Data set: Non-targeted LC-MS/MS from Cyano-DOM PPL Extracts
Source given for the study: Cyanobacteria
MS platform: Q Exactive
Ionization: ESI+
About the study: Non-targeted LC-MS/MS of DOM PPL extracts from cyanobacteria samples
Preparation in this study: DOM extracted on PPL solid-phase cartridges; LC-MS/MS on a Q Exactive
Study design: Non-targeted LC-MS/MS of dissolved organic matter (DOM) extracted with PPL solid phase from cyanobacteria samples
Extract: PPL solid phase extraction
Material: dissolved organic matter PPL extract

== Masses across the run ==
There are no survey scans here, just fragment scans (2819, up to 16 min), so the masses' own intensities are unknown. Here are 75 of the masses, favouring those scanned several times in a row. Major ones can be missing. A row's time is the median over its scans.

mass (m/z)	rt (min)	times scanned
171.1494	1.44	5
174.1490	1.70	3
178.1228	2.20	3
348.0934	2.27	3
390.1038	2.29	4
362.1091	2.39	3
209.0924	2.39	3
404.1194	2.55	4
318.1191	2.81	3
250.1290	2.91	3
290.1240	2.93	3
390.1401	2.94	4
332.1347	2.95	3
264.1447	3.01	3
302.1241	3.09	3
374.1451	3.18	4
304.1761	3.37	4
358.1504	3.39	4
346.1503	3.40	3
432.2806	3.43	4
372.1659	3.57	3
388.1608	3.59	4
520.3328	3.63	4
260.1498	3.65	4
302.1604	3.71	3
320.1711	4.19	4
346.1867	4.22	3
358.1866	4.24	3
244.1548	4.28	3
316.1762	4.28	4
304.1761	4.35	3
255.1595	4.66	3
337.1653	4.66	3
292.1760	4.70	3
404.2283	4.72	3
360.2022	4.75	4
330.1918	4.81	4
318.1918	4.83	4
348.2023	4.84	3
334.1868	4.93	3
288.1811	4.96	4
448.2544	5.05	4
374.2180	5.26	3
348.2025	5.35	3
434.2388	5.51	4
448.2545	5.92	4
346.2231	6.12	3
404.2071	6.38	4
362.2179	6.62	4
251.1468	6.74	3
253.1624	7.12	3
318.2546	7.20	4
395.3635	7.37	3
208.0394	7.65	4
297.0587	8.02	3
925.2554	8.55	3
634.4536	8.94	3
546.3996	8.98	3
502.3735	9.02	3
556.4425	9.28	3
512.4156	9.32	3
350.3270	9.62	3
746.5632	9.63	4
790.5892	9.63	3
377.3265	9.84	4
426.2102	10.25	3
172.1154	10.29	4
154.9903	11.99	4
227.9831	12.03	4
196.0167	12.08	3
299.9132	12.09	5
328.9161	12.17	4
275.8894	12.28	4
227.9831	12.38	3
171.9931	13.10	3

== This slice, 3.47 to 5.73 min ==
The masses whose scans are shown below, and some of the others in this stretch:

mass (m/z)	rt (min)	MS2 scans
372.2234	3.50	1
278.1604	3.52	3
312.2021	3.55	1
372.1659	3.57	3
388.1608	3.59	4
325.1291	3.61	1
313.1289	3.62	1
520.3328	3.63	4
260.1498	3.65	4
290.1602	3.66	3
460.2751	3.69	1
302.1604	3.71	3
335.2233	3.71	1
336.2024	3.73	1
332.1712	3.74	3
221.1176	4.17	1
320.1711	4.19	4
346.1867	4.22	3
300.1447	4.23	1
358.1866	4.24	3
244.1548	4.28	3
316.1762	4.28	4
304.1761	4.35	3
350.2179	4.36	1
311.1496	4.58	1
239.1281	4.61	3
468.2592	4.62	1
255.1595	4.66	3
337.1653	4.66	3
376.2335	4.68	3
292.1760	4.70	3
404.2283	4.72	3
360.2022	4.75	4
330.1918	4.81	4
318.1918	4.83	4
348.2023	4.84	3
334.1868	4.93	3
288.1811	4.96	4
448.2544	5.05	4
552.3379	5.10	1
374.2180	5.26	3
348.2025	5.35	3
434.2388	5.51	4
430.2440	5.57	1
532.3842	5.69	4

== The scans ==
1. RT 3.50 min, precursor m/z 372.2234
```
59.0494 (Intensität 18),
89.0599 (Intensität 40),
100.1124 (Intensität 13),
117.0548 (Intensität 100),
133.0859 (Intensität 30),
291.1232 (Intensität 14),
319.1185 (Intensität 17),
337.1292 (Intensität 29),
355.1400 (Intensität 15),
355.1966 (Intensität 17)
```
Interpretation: Tentatively COC(=O)COCCOCCOCCOCCOCCOCCO or a related isomer (C15H30O9, [M+NH4]+). Estimated probability 0.51.
Peak assignments:
- 59.0494: C3H7O+
- 89.0599: C4H9O2+
- 117.0548: C5H9O3+
- 133.0859: C6H13O3+
- 355.1966: C15H31O9+
Ranked candidates for C15H30O9 [M+NH4]+:
- COC(=O)COCCOCCOCCOCCOCCOCCO (17%)
- O=C(O)CCOCCOCCOCCOCCOCCOCCO (4%)
- none of these (79%)

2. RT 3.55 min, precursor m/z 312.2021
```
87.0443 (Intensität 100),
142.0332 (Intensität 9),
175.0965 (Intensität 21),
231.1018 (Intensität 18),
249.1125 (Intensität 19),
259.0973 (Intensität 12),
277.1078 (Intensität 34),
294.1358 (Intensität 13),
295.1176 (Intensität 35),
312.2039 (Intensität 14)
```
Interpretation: Likely formula C13H26O7 ([M+NH4]+, ion C13H30NO7+). Much of the strong signal is not assigned to this ion.

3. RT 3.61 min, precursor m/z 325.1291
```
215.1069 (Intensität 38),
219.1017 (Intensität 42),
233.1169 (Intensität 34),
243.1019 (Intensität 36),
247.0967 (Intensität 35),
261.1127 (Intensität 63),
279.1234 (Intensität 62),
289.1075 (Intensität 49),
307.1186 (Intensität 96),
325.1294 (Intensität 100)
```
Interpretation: The ion is C16H21O7+. Estimated probability 1.00.
Peak assignments:
- 215.1069: C14H15O2+
- 219.1017: C13H15O3+
- 233.1169: C14H17O3+
- 243.1019: C15H15O3+
- 247.0967: C14H15O4+
- 261.1127: C15H17O4+
- 279.1234: C15H19O5+
- 289.1075: C16H17O5+
- 307.1186: C16H19O6+
- 325.1294: C16H21O7+ (precursor)

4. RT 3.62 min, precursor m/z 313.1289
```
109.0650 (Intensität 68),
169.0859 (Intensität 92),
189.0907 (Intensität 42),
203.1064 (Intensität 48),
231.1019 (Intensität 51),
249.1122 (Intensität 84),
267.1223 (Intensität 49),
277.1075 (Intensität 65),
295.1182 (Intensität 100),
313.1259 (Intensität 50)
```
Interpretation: Likely formula C15H20O7 ([M+H]+, ion C15H21O7+). Estimated probability 0.94.
Peak assignments:
- 109.0650: C7H9O+
- 169.0859: C9H13O3+
- 189.0907: C12H13O2+
- 203.1064: C13H15O2+
- 231.1019: C14H15O3+
- 249.1122: C14H17O4+
- 267.1223: C14H19O5+
- 277.1075: C15H17O5+
- 295.1182: C15H19O6+
- 313.1259: C15H21O7+ (precursor)

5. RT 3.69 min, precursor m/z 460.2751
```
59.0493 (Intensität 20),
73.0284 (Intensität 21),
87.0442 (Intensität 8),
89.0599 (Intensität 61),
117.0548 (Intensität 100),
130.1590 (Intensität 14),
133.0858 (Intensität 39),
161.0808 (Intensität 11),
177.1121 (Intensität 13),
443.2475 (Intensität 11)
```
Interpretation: Likely COC(=O)COCCOCCOCCOCCOCCOCCOCCOCCO (C19H38O11, [M+NH4]+). Estimated probability 0.71. Class: Carboxylic acids and derivatives.
Peak assignments:
- 59.0493: C3H7O+
- 73.0284: C3H5O2+
- 87.0442: C4H7O2+
- 89.0599: C4H9O2+ from *CCOCCO
- 117.0548: C5H9O3+
- 133.0858: C6H13O3+ from *CCOCCOCCO
- 161.0808: C7H13O4+
- 177.1121: C8H17O4+ from *CCOCCOCCOCCO
- 443.2475: C19H39O11+
Ranked candidates for C19H38O11 [M+NH4]+:
- COC(=O)COCCOCCOCCOCCOCCOCCOCCOCCO (71%)
- O=C(O)CCOCCOCCOCCOCCOCCOCCOCCOCCO (5%)
- none of these (24%)

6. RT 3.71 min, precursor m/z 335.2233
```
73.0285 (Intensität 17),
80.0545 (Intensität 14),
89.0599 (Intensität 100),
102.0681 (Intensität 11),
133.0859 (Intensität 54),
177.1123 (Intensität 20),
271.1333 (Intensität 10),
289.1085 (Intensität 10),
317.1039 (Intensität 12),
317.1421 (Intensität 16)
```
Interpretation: Likely formula C20H30O4 ([M+H]+, ion C20H31O4+). Estimated probability 0.90.
Peak assignments:
- 73.0285: C3H5O2+

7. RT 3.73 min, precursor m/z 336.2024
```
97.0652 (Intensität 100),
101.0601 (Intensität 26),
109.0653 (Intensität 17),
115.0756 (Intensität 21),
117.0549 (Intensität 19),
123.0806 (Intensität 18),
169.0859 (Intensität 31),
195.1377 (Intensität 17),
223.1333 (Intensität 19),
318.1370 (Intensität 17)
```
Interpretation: Likely formula C15H26O7 ([M+NH4]+, ion C15H30NO7+). Estimated probability 0.80.
Peak assignments:
- 97.0652: C6H9O+
- 101.0601: C5H9O2+
- 109.0653: C7H9O+
- 115.0756: C6H11O2+
- 117.0549: C5H9O3+
- 123.0806: C8H11O+
- 169.0859: C9H13O3+
- 195.1377: C12H19O2+
- 223.1333: C13H19O3+

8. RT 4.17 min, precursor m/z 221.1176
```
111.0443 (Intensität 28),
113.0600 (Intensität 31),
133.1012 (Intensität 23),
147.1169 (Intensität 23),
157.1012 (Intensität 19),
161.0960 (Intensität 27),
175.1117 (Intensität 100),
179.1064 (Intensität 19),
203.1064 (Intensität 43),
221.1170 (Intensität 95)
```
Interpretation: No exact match. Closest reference: Terrecyclic Acid, C=C1C(=O)CC2C3CCC(C(=O)O)C12CC3(C)C ([M+H]+ 249.1485), shifted by -28.0313 (-C2H4). (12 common, 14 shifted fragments) Formula C13H16O3, [M+H]+. The scaffold is a hypothesis.
Peak assignments:
- 133.1012: C10H13+
- 147.1169: C11H15+
- 157.1012: C12H13+
- 161.0960: C11H13O+
- 175.1117: C12H15O+
- 179.1064: C11H15O2+
- 203.1064: C13H15O2+
- 221.1170: C13H17O3+ (precursor)

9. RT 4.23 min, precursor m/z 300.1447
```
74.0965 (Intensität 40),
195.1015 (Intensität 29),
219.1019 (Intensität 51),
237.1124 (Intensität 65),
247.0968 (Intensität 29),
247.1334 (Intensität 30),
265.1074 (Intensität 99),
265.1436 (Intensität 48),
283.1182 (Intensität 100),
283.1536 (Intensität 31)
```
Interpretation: The ion is C14H22NO6+. Estimated probability 1.00.
Peak assignments:
- 195.1015: C11H15O3+
- 219.1019: C13H15O3+
- 237.1124: C13H17O4+
- 247.0968: C14H15O4+
- 265.1074: C14H17O5+
- 283.1182: C14H19O6+

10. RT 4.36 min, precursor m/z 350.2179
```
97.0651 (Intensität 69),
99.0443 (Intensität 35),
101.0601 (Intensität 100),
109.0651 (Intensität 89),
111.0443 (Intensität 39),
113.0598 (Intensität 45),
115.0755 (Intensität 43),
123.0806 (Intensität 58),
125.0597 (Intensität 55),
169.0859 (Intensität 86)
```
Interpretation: Likely formula C16H28O7 ([M+NH4]+, ion C16H32NO7+). Estimated probability 0.89.
Peak assignments:
- 97.0651: C6H9O+
- 99.0443: C5H7O2+
- 101.0601: C5H9O2+
- 109.0651: C7H9O+
- 111.0443: C6H7O2+
- 113.0598: C6H9O2+
- 115.0755: C6H11O2+
- 123.0806: C8H11O+
- 125.0597: C7H9O2+
- 169.0859: C9H13O3+

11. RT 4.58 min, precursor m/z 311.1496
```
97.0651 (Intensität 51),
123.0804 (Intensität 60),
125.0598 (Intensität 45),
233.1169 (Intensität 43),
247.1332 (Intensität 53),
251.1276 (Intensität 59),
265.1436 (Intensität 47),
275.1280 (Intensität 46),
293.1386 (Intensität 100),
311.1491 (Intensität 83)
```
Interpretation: The ion is C16H23O6+. Estimated probability 0.99.
Peak assignments:
- 97.0651: C6H9O+
- 123.0804: C8H11O+
- 125.0598: C7H9O2+
- 233.1169: C14H17O3+
- 247.1332: C15H19O3+
- 251.1276: C14H19O4+
- 265.1436: C15H21O4+
- 275.1280: C16H19O4+
- 293.1386: C16H21O5+
- 311.1491: C16H23O6+ (precursor)

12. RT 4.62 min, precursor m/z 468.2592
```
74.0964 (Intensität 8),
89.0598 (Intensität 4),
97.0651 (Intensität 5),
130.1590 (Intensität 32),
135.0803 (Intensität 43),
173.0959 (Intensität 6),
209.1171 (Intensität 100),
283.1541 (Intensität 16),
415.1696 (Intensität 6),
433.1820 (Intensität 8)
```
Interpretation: The ion is C24H38NO8+. Estimated probability 0.92.
Peak assignments:
- 89.0598: C4H9O2+
- 97.0651: C6H9O+
- 135.0803: C9H11O+
- 173.0959: C12H13O+
- 209.1171: C12H17O3+
- 283.1541: C15H23O5+

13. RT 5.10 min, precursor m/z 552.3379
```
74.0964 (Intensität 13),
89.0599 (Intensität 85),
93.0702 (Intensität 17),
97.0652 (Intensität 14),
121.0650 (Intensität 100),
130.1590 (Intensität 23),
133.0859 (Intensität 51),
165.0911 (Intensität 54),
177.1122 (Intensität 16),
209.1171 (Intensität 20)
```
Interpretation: The ion is C26H50NO11+. Estimated probability 1.00.
Peak assignments:
- 89.0599: C4H9O2+
- 93.0702: C7H9+
- 97.0652: C6H9O+
- 121.0650: C8H9O+
- 133.0859: C6H13O3+
- 165.0911: C10H13O2+
- 177.1122: C8H17O4+
- 209.1171: C12H17O3+

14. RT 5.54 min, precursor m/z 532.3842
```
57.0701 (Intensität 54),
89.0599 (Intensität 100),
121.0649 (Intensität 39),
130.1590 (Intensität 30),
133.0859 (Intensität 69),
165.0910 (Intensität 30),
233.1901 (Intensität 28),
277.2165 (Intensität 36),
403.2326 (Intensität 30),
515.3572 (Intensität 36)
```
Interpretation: The ion is C28H54NO8+. Estimated probability 1.00.
Peak assignments:
- 57.0701: C4H9+
- 121.0649: C8H9O+
- 165.0910: C10H13O2+
- 233.1901: C16H25O+
- 277.2165: C18H29O2+
- 403.2326: C20H35O8+
- 515.3572: C28H51O8+

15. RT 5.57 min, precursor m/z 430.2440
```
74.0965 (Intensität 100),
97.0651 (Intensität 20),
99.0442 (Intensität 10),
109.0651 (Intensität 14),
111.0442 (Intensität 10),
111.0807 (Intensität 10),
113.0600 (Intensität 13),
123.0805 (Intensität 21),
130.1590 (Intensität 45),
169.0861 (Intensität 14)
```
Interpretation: Tentative composition C21H36NO8+. Estimated probability 0.89.
Peak assignments:
- 97.0651: C6H9O+
- 99.0442: C5H7O2+
- 109.0651: C7H9O+
- 111.0442: C6H7O2+
- 111.0807: C7H11O+
- 113.0600: C6H9O2+
- 123.0805: C8H11O+
- 169.0861: C9H13O3+

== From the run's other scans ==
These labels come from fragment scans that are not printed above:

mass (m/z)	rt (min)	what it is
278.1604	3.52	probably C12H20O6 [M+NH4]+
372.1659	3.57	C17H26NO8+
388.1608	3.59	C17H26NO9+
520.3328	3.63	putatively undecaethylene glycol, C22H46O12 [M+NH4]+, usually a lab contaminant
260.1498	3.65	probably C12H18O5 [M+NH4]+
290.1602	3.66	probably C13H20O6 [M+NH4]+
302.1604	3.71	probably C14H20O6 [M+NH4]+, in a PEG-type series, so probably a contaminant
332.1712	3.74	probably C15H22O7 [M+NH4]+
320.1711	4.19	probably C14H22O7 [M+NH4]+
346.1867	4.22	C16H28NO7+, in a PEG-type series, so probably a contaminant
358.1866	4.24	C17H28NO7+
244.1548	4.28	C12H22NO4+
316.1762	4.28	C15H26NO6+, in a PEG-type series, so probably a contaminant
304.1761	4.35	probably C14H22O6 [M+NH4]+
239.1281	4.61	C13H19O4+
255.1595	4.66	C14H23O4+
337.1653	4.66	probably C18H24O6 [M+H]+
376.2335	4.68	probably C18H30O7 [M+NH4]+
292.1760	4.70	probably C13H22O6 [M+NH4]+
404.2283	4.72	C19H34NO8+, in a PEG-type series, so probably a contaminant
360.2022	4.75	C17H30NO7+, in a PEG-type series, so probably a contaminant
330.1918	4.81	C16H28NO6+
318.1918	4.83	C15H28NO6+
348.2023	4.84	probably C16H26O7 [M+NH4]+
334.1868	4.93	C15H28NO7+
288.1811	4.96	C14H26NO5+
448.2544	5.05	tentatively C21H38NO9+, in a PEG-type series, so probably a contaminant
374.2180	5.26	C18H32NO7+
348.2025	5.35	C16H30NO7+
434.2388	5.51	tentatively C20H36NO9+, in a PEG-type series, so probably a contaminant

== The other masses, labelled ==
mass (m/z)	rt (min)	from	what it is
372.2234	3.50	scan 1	tentatively COC(=O)COCCOCCOCCOCCOCCOCCO or an isomer, C15H30O9 [M+NH4]+, usually a lab contaminant
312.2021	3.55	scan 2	probably C13H26O7 [M+NH4]+ (the spectrum may be mixed)
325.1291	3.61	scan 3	C16H21O7+
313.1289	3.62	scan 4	probably C15H20O7 [M+H]+
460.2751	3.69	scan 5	likely COC(=O)COCCOCCOCCOCCOCCOCCOCCOCCO, C19H38O11 [M+NH4]+, usually a lab contaminant
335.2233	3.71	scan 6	probably C20H30O4 [M+H]+
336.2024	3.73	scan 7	probably C15H26O7 [M+NH4]+, in a PEG-type series, so probably a contaminant
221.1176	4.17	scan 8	probably C13H16O3 [M+H]+
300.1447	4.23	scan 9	C14H22NO6+
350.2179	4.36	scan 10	probably C16H28O7 [M+NH4]+
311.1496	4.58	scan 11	C16H23O6+
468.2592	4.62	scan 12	C24H38NO8+
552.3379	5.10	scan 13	C26H50NO11+
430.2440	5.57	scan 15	tentatively C21H36NO8+, in a PEG-type series, so probably a contaminant
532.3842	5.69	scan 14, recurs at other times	C28H54NO8+ (perhaps background, or a peak's tail)